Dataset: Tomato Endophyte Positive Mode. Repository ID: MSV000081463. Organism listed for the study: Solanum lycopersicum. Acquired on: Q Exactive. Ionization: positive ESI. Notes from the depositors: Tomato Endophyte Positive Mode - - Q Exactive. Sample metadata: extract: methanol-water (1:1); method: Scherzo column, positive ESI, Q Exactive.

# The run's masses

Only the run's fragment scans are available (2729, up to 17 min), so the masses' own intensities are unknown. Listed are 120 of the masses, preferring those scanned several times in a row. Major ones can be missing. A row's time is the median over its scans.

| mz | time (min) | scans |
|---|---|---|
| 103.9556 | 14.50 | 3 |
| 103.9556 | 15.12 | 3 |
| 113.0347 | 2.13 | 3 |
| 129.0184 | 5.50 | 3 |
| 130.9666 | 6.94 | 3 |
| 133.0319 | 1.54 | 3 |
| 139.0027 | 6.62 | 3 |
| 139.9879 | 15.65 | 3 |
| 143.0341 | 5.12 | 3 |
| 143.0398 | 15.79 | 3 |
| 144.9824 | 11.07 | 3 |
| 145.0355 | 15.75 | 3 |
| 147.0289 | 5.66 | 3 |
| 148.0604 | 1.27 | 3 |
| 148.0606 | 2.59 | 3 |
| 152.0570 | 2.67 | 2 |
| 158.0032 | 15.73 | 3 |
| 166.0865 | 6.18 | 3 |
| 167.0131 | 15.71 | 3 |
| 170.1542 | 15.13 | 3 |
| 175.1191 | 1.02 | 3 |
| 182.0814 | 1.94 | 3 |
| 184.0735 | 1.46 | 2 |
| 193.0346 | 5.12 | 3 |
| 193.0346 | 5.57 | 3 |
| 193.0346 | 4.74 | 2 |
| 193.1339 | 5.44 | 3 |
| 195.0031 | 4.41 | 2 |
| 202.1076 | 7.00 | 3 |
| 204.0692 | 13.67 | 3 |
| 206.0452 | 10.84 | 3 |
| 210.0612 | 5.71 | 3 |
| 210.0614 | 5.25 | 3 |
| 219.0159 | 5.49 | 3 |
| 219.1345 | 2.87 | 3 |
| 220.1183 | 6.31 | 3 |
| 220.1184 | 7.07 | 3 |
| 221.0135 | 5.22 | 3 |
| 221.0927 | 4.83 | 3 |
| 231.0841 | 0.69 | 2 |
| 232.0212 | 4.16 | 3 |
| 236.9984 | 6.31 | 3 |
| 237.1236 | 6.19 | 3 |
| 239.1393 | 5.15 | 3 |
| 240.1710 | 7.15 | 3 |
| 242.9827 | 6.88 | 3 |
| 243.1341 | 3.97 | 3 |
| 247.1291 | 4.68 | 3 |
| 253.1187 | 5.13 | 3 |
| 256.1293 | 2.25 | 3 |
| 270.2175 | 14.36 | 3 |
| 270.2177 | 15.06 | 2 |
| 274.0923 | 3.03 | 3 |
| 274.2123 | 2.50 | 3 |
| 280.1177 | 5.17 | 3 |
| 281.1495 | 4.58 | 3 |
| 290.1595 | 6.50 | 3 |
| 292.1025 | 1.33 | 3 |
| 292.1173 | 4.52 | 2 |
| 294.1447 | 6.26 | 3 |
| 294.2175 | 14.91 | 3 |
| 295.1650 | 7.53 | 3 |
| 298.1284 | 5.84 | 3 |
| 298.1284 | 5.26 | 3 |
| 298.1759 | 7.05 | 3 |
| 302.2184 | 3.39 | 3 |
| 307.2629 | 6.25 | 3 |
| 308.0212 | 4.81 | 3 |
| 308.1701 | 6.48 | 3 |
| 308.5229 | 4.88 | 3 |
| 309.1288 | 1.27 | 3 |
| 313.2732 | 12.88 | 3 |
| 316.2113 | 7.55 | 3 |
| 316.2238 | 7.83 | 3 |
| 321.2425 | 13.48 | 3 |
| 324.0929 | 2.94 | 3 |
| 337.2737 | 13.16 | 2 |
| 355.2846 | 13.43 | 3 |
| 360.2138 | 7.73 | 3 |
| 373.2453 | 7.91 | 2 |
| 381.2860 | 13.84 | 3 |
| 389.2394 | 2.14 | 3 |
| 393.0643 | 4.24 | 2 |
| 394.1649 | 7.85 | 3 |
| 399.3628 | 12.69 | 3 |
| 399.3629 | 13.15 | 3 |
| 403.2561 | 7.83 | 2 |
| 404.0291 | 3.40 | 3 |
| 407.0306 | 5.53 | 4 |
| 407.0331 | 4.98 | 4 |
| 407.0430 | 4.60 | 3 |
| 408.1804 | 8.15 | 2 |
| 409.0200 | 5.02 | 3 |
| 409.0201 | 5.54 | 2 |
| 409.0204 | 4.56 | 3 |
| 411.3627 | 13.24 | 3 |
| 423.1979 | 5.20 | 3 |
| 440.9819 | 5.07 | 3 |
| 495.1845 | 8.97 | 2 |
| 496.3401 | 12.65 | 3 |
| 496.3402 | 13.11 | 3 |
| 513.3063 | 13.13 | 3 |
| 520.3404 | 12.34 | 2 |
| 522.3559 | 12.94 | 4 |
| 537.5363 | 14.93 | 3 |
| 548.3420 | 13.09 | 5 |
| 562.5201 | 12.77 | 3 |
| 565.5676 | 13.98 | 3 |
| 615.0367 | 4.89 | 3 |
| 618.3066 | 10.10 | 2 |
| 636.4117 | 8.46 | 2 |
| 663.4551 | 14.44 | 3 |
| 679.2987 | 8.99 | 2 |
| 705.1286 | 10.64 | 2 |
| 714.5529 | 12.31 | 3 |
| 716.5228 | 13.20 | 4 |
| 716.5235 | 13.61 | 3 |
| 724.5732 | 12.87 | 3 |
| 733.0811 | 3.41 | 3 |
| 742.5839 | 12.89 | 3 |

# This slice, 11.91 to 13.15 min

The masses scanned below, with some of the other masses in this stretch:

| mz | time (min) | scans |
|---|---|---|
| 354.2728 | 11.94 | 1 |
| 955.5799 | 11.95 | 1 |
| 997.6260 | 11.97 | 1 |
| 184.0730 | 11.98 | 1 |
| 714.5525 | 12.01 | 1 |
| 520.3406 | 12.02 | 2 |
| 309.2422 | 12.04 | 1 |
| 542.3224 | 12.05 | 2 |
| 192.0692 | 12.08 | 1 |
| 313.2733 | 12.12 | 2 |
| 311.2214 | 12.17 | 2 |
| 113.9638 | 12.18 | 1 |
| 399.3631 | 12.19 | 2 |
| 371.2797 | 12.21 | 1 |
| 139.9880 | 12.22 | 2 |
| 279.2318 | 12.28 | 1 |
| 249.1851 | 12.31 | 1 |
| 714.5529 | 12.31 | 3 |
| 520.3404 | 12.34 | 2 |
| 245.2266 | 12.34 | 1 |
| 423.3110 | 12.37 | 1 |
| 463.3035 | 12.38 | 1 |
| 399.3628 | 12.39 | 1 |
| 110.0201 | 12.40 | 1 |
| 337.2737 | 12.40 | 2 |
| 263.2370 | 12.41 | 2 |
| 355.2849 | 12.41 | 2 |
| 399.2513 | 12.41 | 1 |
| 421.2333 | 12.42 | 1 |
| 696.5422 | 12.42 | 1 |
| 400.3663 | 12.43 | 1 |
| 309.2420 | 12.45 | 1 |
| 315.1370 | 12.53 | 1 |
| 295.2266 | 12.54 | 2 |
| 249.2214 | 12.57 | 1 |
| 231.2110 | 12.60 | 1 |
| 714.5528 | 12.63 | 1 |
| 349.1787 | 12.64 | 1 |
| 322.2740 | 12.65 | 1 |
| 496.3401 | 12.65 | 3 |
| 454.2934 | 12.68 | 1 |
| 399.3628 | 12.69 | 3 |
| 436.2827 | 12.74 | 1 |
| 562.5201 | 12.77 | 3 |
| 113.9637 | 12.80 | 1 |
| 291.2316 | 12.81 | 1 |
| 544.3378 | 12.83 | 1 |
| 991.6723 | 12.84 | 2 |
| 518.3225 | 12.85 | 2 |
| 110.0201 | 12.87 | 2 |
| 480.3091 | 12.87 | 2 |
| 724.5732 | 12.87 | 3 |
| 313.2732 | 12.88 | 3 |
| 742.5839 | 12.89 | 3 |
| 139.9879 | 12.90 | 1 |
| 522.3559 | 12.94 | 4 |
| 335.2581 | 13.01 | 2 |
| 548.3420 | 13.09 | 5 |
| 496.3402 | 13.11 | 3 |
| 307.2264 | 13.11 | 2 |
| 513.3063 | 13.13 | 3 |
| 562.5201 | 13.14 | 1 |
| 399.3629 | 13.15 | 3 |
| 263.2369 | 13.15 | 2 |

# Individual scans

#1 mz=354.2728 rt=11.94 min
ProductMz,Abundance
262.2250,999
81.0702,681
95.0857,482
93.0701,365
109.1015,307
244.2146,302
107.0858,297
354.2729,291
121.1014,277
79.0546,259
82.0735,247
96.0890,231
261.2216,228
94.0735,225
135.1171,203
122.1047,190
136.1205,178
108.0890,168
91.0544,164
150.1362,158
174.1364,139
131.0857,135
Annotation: Composition C21H37O4+; not identified further. What was isolated is the M+1 isotope of that ion. Confidence 0.98.

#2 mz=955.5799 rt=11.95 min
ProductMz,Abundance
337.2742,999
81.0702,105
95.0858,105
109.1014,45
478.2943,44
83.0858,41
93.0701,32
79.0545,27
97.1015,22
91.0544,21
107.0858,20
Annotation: Best ion formula, uncertain: C46H89N2O14P2+. Confidence 0.82. Class: Glycerophospholipids.
Peak formulas, by exact mass:
337.2742 C21H37O3+
109.1014 C8H13+
95.0858 C7H11+
83.0858 C6H11+
81.0702 C6H9+

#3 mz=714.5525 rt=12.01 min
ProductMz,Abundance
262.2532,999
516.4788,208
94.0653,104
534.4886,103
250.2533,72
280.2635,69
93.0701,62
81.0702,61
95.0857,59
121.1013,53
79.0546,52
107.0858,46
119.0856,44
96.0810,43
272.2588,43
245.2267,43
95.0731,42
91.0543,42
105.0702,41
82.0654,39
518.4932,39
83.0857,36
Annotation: Tentatively the lipid HexCer 34:2;O3 (C40H75NO9, [M+H]+). Confidence 0.62.
Peak formulas, by exact mass:
534.4886 C34H64NO3+
516.4788 C34H62NO2+
280.2635 C18H34NO+
272.2588 C16H34NO2+
262.2532 C18H32N+
250.2533 C17H32N+
245.2267 C18H29+
121.1013 C9H13+
119.0856 C9H11+
107.0858 C8H11+
105.0702 C8H9+
96.0810 C6H10N+
95.0857 C7H11+
94.0653 C6H8N+
93.0701 C7H9+
91.0543 C7H7+
81.0702 C6H9+
79.0546 C6H7+

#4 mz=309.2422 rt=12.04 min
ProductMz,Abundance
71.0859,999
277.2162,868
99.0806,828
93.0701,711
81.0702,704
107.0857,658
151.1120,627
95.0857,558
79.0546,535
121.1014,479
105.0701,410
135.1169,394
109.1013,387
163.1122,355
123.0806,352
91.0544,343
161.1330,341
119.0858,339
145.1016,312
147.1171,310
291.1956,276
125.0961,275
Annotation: Probably FA 18:3;O methyl ester, C19H32O3, as [M+H]+. Confidence 0.72.
Peak formulas, by exact mass:
277.2162 C18H29O2+
163.1122 C11H15O+
161.1330 C12H17+
151.1120 C10H15O+
147.1171 C11H15+
145.1016 C11H13+
135.1169 C10H15+
125.0961 C8H13O+
123.0806 C8H11O+
121.1014 C9H13+
119.0858 C9H11+
109.1013 C8H13+
107.0857 C8H11+
105.0701 C8H9+
99.0806 C6H11O+
95.0857 C7H11+
93.0701 C7H9+
91.0544 C7H7+
81.0702 C6H9+
79.0546 C6H7+
71.0859 C5H11+

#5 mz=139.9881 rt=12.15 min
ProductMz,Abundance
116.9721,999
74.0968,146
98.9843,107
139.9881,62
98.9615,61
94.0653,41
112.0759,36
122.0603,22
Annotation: Likely inorganic or metal-containing ion. Confidence 0.80.

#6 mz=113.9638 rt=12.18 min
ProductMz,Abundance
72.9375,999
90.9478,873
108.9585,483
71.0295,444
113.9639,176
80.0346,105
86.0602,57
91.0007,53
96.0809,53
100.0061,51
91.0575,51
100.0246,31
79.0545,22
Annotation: Likely iron adduct ion: FeC2H4NO+. Confidence 0.97.

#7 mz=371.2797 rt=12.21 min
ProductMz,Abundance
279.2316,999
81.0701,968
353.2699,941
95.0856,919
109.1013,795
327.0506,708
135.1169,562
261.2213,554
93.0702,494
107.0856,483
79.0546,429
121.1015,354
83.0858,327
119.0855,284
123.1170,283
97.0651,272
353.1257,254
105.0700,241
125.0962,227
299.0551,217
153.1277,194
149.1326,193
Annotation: Tentatively the lipid MG 18:2;O (C21H38O5, [M+H]+). Confidence 0.58.
Peak formulas, by exact mass:
353.2699 C21H37O4+
279.2316 C18H31O2+
261.2213 C18H29O+
153.1277 C10H17O+
149.1326 C11H17+
135.1169 C10H15+
125.0962 C8H13O+
123.1170 C9H15+
121.1015 C9H13+
119.0855 C9H11+
109.1013 C8H13+
107.0856 C8H11+
105.0700 C8H9+
97.0651 C6H9O+
95.0856 C7H11+
93.0702 C7H9+
83.0858 C6H11+
81.0701 C6H9+
79.0546 C6H7+

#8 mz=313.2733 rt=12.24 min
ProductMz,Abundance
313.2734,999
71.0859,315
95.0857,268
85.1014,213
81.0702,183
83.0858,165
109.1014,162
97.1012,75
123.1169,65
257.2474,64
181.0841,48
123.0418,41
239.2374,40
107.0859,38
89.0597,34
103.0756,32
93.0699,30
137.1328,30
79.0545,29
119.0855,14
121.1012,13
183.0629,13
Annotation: Probably MG 16:0, C19H38O4, as [M+H-H2O]+. Confidence 0.78.
Peak formulas, by exact mass:
313.2734 precursor
257.2474 C16H33O2+
239.2374 C16H31O+
137.1328 C10H17+
123.1169 C9H15+
121.1012 C9H13+
119.0855 C9H11+
109.1014 C8H13+
107.0859 C8H11+
103.0756 C5H11O2+
97.1012 C7H13+
95.0857 C7H11+
93.0699 C7H9+
85.1014 C6H13+
83.0858 C6H11+
81.0702 C6H9+
79.0545 C6H7+
71.0859 C5H11+

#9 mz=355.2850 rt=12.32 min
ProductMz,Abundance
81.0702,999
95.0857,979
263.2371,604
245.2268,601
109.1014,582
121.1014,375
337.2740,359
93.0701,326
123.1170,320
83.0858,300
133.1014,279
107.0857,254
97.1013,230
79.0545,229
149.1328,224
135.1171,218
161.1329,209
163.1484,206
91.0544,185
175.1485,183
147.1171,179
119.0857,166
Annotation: C21H39O4+; most likely C21H38O4 as [M+H]+. No structure assigned. Confidence 0.96.
Peak formulas, by exact mass:
337.2740 C21H37O3+
263.2371 C18H31O+
245.2268 C18H29+
175.1485 C13H19+
163.1484 C12H19+
161.1329 C12H17+
149.1328 C11H17+
147.1171 C11H15+
135.1171 C10H15+
133.1014 C10H13+
123.1170 C9H15+
121.1014 C9H13+
119.0857 C9H11+
109.1014 C8H13+
107.0857 C8H11+
97.1013 C7H13+
95.0857 C7H11+
93.0701 C7H9+
91.0544 C7H7+
83.0858 C6H11+
81.0702 C6H9+
79.0545 C6H7+

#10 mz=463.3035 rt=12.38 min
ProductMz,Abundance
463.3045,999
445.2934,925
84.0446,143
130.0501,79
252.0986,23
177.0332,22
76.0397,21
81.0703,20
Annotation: C25H44NaO6+; most likely C25H44O6 as [M+Na]+. No structure assigned. This scan alone may not settle the call. Confidence 0.77.
Peak formulas, by exact mass:
463.3045 precursor
445.2934 C25H42NaO5+

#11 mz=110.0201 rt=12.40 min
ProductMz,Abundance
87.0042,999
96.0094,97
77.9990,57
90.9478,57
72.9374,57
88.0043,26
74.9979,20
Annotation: Likely inorganic or metal-containing ion. Confidence 0.92.

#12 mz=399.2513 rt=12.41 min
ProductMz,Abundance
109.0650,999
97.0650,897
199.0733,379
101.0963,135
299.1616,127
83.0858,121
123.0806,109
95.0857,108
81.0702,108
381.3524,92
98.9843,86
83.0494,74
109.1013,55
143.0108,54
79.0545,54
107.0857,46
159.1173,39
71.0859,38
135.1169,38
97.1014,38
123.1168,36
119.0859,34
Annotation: Tentatively Tri(butoxyethyl)phosphate, CCCCOCCOP(=O)(OCCOCCCC)OCCOCCCC (C18H39O7P, [M+H]+). Confidence 0.59. Class: Organic phosphoric acids and derivatives.
Possible structures for C18H39O7P [M+H]+ (probability):
Tri(butoxyethyl)phosphate, CCCCOCCOP(=O)(OCCOCCCC)OCCOCCCC: 59%
tris[2-(2-methylpropoxy)ethyl] phosphate, CC(C)COCCOP(=O)(OCCOCC(C)C)OCCOCC(C)C: 5%
tris(6-hydroxyhexyl) phosphate, O=P(OCCCCCCO)(OCCCCCCO)OCCCCCCO: 3%
tris(2-butan-2-yloxyethyl) phosphate, CCC(C)OCCOP(=O)(OCCOC(C)CC)OCCOC(C)CC: 3%
not listed: 30%
Peak formulas, by exact mass:
299.1616 C12H28O6P+
199.0733 C6H16O5P+
143.0108 C2H8O5P+
123.0806 C8H11O+
109.1013 C8H13+
109.0650 C7H9O+
107.0857 C8H11+
101.0963 C6H13O+
98.9843 H4O4P+
97.0650 C6H9O+
95.0857 C7H11+
83.0858 C6H11+
83.0494 C5H7O+
81.0702 C6H9+
79.0545 C6H7+

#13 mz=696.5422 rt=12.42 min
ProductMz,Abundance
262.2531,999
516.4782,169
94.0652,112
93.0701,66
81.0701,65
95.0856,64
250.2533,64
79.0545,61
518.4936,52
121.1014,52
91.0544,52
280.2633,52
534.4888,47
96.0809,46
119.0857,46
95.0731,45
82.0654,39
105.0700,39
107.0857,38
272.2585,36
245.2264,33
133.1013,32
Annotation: Tentatively the lipid HexCer 34:3;O2 (C40H73NO8, [M+H]+). Confidence 0.56.
Peak formulas, by exact mass:
534.4888 C34H64NO3+
518.4936 C34H64NO2+
516.4782 C34H62NO2+
280.2633 C18H34NO+
262.2531 C18H32N+
250.2533 C17H32N+
121.1014 C9H13+
119.0857 C9H11+
96.0809 C6H10N+
95.0856 C7H11+
94.0652 C6H8N+
93.0701 C7H9+
91.0544 C7H7+
81.0701 C6H9+
79.0545 C6H7+

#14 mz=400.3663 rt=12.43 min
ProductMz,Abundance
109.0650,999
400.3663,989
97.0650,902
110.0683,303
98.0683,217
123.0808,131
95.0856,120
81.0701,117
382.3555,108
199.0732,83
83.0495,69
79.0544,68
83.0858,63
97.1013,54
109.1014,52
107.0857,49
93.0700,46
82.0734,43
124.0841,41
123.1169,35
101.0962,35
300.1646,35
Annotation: Mass differences fit H2O to 382.3555. Fragments with one fitting formula: 123.0808 C8H11O+, 109.1014 C8H13+, 109.0650 C7H9O+, 97.1013 C7H13+, 97.0650 C6H9O+, 95.0856 C7H11+, 83.0858 C6H11+, 83.0495 C5H7O+, 81.0701 C6H9+, 79.0544 C6H7+.

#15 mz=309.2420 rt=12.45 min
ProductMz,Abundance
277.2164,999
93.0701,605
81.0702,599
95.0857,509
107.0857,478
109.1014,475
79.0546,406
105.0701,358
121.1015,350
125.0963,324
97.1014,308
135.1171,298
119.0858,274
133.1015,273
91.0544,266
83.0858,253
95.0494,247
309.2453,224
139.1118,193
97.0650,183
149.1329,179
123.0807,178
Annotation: Probably FA 18:3;O methyl ester, C19H32O3, as [M+H]+. Confidence 0.74.
Peak formulas, by exact mass:
309.2453 precursor
277.2164 C18H29O2+
149.1329 C11H17+
139.1118 C9H15O+
135.1171 C10H15+
133.1015 C10H13+
125.0963 C8H13O+
123.0807 C8H11O+
121.1015 C9H13+
119.0858 C9H11+
109.1014 C8H13+
107.0857 C8H11+
105.0701 C8H9+
97.1014 C7H13+
97.0650 C6H9O+
95.0857 C7H11+
95.0494 C6H7O+
93.0701 C7H9+
91.0544 C7H7+
83.0858 C6H11+
81.0702 C6H9+
79.0546 C6H7+

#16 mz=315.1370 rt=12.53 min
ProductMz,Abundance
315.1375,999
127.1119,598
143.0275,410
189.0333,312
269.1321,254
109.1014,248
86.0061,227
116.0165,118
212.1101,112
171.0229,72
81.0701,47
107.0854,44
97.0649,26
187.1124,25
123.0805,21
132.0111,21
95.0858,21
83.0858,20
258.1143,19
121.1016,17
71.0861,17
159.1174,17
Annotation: Mass differences fit CH2O2 to 269.1321. Candidate ion formulas, none certain: C14H23N2O4S+ 0.78. The first would be C14H22N2O4S as [M+H]+. Assuming C14H23N2O4S+: fragments: 269.1321 C13H21N2O2S+, 212.1101 C11H18NOS+, 189.0333 C6H9N2O3S+, 187.1124 C13H15O+, 143.0275 C5H7N2OS+, 127.1119 C8H15O+, 116.0165 C4H6NOS+, 109.1014 C8H13+, 107.0854 C8H11+, 97.0649 C6H9O+, 86.0061 C3H4NS+, 81.0701 C6H9+.

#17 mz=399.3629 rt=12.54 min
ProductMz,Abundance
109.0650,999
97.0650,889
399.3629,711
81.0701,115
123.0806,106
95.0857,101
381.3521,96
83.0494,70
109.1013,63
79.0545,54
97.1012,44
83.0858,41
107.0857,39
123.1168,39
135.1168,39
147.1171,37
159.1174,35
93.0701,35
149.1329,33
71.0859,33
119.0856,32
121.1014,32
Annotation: Tentatively campest-4-en-3-one, CC(C)C(C)CCC(C)C1CCC2C3CCC4=CC(=O)CCC4(C)C3CCC12C (C28H46O, [M+H]+). Confidence 0.70. Class: Steroids and steroid derivatives.
Possible structures for C28H46O [M+H]+ (probability):
campest-4-en-3-one, CC(C)C(C)CCC(C)C1CCC2C3CCC4=CC(=O)CCC4(C)C3CCC12C: 70%
CCC(C)CCCC(C)C1CCC2C3CCC4=CC(=O)CCC4(C)C3CCC12C: 3%
not listed: 27%
Peak formulas, by exact mass:
399.3629 precursor
381.3521 C28H45+
123.0806 C8H11O+
109.1013 C8H13+
109.0650 C7H9O+
97.1012 C7H13+
97.0650 C6H9O+
95.0857 C7H11+
83.0858 C6H11+
83.0494 C5H7O+
81.0701 C6H9+
79.0545 C6H7+

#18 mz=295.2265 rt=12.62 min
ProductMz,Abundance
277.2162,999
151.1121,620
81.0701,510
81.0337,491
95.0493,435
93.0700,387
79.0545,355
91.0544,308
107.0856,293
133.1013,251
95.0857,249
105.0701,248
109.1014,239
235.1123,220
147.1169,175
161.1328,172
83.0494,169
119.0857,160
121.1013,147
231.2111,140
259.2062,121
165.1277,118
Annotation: Tentatively the lipid FA 18:3;O (C18H30O3, [M+H]+). Confidence 0.54.
Peak formulas, by exact mass:
277.2162 C18H29O2+
259.2062 C18H27O+
231.2111 C17H27+
165.1277 C11H17O+
161.1328 C12H17+
151.1121 C10H15O+
147.1169 C11H15+
133.1013 C10H13+
121.1013 C9H13+
119.0857 C9H11+
109.1014 C8H13+
107.0856 C8H11+
105.0701 C8H9+
95.0857 C7H11+
95.0493 C6H7O+
93.0700 C7H9+
91.0544 C7H7+
83.0494 C5H7O+
81.0701 C6H9+
81.0337 C5H5O+
79.0545 C6H7+

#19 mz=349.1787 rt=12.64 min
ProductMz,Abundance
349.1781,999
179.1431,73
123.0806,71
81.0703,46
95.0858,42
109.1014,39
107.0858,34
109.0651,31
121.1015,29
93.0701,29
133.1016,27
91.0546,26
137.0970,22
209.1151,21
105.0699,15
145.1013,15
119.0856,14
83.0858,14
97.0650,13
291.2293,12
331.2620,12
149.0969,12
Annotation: Fragments with one fitting formula: 149.0969 C10H13O+, 145.1013 C11H13+, 137.0970 C9H13O+, 133.1016 C10H13+, 123.0806 C8H11O+, 121.1015 C9H13+, 119.0856 C9H11+, 109.1014 C8H13+, 109.0651 C7H9O+, 107.0858 C8H11+, 105.0699 C8H9+, 97.0650 C6H9O+, 95.0858 C7H11+, 93.0701 C7H9+, 91.0546 C7H7+, 83.0858 C6H11+, 81.0703 C6H9+. Candidate ion formulas, none certain: C16H30O6P+ 0.15; C23H25O3+ 0.11.

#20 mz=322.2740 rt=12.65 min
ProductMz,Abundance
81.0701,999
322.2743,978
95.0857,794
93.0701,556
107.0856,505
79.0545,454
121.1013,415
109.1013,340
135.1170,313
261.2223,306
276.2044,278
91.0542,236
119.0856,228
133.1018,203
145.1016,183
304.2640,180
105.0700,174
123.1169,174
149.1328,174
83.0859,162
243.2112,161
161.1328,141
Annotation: Tentatively the lipid NAE 18:3 (C20H35NO2, [M+H]+). Confidence 0.58.
Peak formulas, by exact mass:
322.2743 precursor
304.2640 C20H34NO+
261.2223 C18H29O+
243.2112 C18H27+
161.1328 C12H17+
149.1328 C11H17+
145.1016 C11H13+
135.1170 C10H15+
133.1018 C10H13+
123.1169 C9H15+
121.1013 C9H13+
119.0856 C9H11+
109.1013 C8H13+
107.0856 C8H11+
105.0700 C8H9+
95.0857 C7H11+
93.0701 C7H9+
91.0542 C7H7+
83.0859 C6H11+
81.0701 C6H9+
79.0545 C6H7+

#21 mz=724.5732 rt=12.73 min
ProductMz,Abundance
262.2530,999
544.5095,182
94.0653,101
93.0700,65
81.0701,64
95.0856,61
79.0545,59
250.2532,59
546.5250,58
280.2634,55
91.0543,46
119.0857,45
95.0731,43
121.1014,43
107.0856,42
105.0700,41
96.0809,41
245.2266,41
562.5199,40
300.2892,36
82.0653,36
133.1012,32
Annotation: Probably HexCer 36:3;O2, C42H77NO8, as [M+H]+. Confidence 0.73.
Peak formulas, by exact mass:
562.5199 C36H68NO3+
546.5250 C36H68NO2+
544.5095 C36H66NO2+
280.2634 C18H34NO+
262.2530 C18H32N+
250.2532 C17H32N+
245.2266 C18H29+
121.1014 C9H13+
119.0857 C9H11+
107.0856 C8H11+
105.0700 C8H9+
96.0809 C6H10N+
95.0856 C7H11+
94.0653 C6H8N+
93.0700 C7H9+
91.0543 C7H7+
81.0701 C6H9+
79.0545 C6H7+

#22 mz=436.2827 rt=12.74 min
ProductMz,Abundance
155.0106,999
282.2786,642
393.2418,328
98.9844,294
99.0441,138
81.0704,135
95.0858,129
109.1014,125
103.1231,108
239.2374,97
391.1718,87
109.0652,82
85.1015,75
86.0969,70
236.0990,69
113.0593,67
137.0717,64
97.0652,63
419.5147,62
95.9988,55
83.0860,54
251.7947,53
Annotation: Probably LPE 16:0, C21H44NO7P, as [M+H-H2O]+. Confidence 0.70.
Peak formulas, by exact mass:
393.2418 C19H38O6P+
282.2786 C18H36NO+
239.2374 C16H31O+
155.0106 C3H8O5P+
113.0593 C6H9O2+
109.1014 C8H13+
109.0652 C7H9O+
99.0441 C5H7O2+
98.9844 H4O4P+
97.0652 C6H9O+
95.0858 C7H11+
86.0969 C5H12N+
85.1015 C6H13+
83.0860 C6H11+
81.0704 C6H9+

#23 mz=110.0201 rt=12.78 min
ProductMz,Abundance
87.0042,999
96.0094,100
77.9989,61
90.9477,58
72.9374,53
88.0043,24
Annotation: Likely inorganic or metal-containing ion. Confidence 0.92.

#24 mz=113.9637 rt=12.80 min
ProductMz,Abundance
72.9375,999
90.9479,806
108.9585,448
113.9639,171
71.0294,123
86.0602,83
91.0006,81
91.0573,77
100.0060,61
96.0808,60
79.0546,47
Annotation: Likely iron adduct ion: FeC2H4NO+. Confidence 0.97.

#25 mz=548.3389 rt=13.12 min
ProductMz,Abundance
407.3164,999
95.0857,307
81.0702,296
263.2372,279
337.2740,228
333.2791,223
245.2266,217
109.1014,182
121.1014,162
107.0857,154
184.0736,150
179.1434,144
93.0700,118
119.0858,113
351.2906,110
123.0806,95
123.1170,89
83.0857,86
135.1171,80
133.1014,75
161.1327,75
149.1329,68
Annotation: Fragments with one fitting formula: 161.1327 C12H17+, 149.1329 C11H17+, 135.1171 C10H15+, 133.1014 C10H13+, 123.1170 C9H15+, 123.0806 C8H11O+, 121.1014 C9H13+, 119.0858 C9H11+, 109.1014 C8H13+, 107.0857 C8H11+, 95.0857 C7H11+, 93.0700 C7H9+, 83.0857 C6H11+, 81.0702 C6H9+. Candidate ion formulas, none certain: C34H46NO5+ 0.33.

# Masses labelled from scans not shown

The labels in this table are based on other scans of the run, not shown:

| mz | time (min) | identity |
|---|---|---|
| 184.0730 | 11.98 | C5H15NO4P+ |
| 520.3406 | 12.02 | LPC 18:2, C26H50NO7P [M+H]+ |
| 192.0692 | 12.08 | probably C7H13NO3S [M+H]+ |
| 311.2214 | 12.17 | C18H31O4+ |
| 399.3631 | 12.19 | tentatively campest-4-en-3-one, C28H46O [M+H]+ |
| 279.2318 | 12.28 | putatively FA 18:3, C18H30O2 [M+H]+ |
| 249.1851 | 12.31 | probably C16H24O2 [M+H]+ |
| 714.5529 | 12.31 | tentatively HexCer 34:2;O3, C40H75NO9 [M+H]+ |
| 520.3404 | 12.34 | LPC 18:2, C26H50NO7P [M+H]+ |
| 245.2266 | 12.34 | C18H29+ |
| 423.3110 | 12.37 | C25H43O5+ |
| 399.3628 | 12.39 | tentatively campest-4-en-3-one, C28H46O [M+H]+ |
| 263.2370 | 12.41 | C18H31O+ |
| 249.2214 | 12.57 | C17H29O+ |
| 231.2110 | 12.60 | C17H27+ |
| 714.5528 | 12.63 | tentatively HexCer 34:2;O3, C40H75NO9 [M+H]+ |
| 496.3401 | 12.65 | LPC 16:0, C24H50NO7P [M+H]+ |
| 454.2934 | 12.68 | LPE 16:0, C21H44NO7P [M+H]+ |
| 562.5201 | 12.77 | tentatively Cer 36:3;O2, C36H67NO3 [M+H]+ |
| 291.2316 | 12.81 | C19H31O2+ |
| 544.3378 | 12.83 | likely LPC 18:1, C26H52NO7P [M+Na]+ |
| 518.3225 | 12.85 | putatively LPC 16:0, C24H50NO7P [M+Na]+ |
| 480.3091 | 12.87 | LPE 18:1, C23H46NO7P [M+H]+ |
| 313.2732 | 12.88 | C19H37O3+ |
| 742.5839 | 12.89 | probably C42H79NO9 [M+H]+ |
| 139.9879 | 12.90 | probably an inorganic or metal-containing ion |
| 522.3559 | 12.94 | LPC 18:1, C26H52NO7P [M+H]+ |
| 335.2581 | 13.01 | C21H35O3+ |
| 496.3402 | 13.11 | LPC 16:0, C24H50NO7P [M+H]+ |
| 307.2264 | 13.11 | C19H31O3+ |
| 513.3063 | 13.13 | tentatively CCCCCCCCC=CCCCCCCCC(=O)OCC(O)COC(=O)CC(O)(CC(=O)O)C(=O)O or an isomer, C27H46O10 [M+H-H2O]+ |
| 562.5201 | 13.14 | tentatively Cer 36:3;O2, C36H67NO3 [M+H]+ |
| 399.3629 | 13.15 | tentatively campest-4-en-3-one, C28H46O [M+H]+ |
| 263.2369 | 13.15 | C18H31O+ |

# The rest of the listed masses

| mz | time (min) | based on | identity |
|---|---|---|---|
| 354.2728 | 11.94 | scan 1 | perhaps an isotope peak of C21H37O4+ |
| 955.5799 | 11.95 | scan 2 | tentatively C46H89N2O14P2+ |
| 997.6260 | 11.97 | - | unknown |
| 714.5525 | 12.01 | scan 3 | tentatively HexCer 34:2;O3, C40H75NO9 [M+H]+ |
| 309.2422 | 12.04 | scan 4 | likely FA 18:3;O methyl ester, C19H32O3 [M+H]+ |
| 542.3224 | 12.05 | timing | probably [M+Na]+ of the molecule that gives 520.3406 (LPC 18:2) |
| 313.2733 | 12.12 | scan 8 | likely MG 16:0, C19H38O4 [M+H-H2O]+ |
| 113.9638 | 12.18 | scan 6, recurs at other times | probably an iron adduct ion (perhaps background, or a peak's tail) |
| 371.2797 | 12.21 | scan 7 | tentatively MG 18:2;O, C21H38O5 [M+H]+ |
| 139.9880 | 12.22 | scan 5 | probably an inorganic or metal-containing ion |
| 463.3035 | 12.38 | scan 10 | probably C25H44O6 [M+Na]+ |
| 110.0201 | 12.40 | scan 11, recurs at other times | probably an inorganic or metal-containing ion (perhaps background, or a peak's tail) |
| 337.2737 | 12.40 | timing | probably [M+H-H2O]+ of the molecule that gives 355.2849 (C21H38O4) |
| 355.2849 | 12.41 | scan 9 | probably C21H38O4 [M+H]+ |
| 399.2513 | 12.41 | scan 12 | tentatively Tri(butoxyethyl)phosphate, C18H39O7P [M+H]+, usually a lab contaminant |
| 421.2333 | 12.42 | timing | probably [M+Na]+ of the molecule that gives 399.2513 (tentatively Tri(butoxyethyl)phosphate), usually a lab contaminant |
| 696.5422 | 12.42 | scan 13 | tentatively HexCer 34:3;O2, C40H73NO8 [M+H]+ |
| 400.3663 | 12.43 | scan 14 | unknown |
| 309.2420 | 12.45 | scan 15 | likely FA 18:3;O methyl ester, C19H32O3 [M+H]+ |
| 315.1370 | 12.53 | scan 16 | unknown |
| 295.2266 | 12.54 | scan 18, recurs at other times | tentatively FA 18:3;O, C18H30O3 [M+H]+ (perhaps background, or a peak's tail) |
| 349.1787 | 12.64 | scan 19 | unknown |
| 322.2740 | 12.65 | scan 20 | tentatively NAE 18:3, C20H35NO2 [M+H]+ |
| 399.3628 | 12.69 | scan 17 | tentatively campest-4-en-3-one, C28H46O [M+H]+ |
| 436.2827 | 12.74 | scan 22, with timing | probably [M+H-H2O]+ of the molecule that gives 454.2934 (LPE 16:0) |
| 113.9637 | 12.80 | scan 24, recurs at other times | probably an iron adduct ion (perhaps background, or a peak's tail) |
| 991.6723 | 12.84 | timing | probably [2M+H]+ of the molecule that gives 518.3225 (putatively LPC 16:0) |
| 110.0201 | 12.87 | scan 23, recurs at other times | probably an inorganic or metal-containing ion (perhaps background, or a peak's tail) |
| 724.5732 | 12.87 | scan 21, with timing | likely HexCer 36:3;O2, C42H77NO8 [M+H]+, though it may just be [M+H-H2O]+ of the molecule that gives 742.5839 (C42H79NO9) |
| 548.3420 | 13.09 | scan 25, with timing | probably [M+NH4]+ of the molecule that gives 513.3063 (C27H46O10) |

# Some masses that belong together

- At 12.02 min, 2 masses probably come from one molecule, LPC 18:2 (C26H50NO7P): 520.3406 [M+H]+ and 542.3224 [M+Na]+.
- At 12.41 min, 2 masses probably come from one molecule, C21H38O4: 355.2849 [M+H]+ and 337.2737 [M+H-H2O]+.
- At 12.41 min, 2 masses probably come from one molecule, tentatively Tri(butoxyethyl)phosphate (C18H39O7P), usually a lab contaminant: 399.2513 [M+H]+ and 421.2333 [M+Na]+.
- At 12.68 min, 2 masses probably come from one molecule, LPE 16:0 (C21H44NO7P): 454.2934 [M+H]+ and 436.2827 [M+H-H2O]+.
- At 12.85 min, 2 masses probably come from one molecule, putatively LPC 16:0 (C24H50NO7P): 518.3225 [M+Na]+ and 991.6723 [2M+H]+.
- At 13.13 min, 2 masses probably come from one molecule, tentatively CCCCCCCCC=CCCCCCCCC(=O)OCC(O)COC(=O)CC(O)(CC(=O)O)C(=O)O or an isomer (C27H46O10): 513.3063 [M+H-H2O]+ and 548.3420 [M+NH4]+.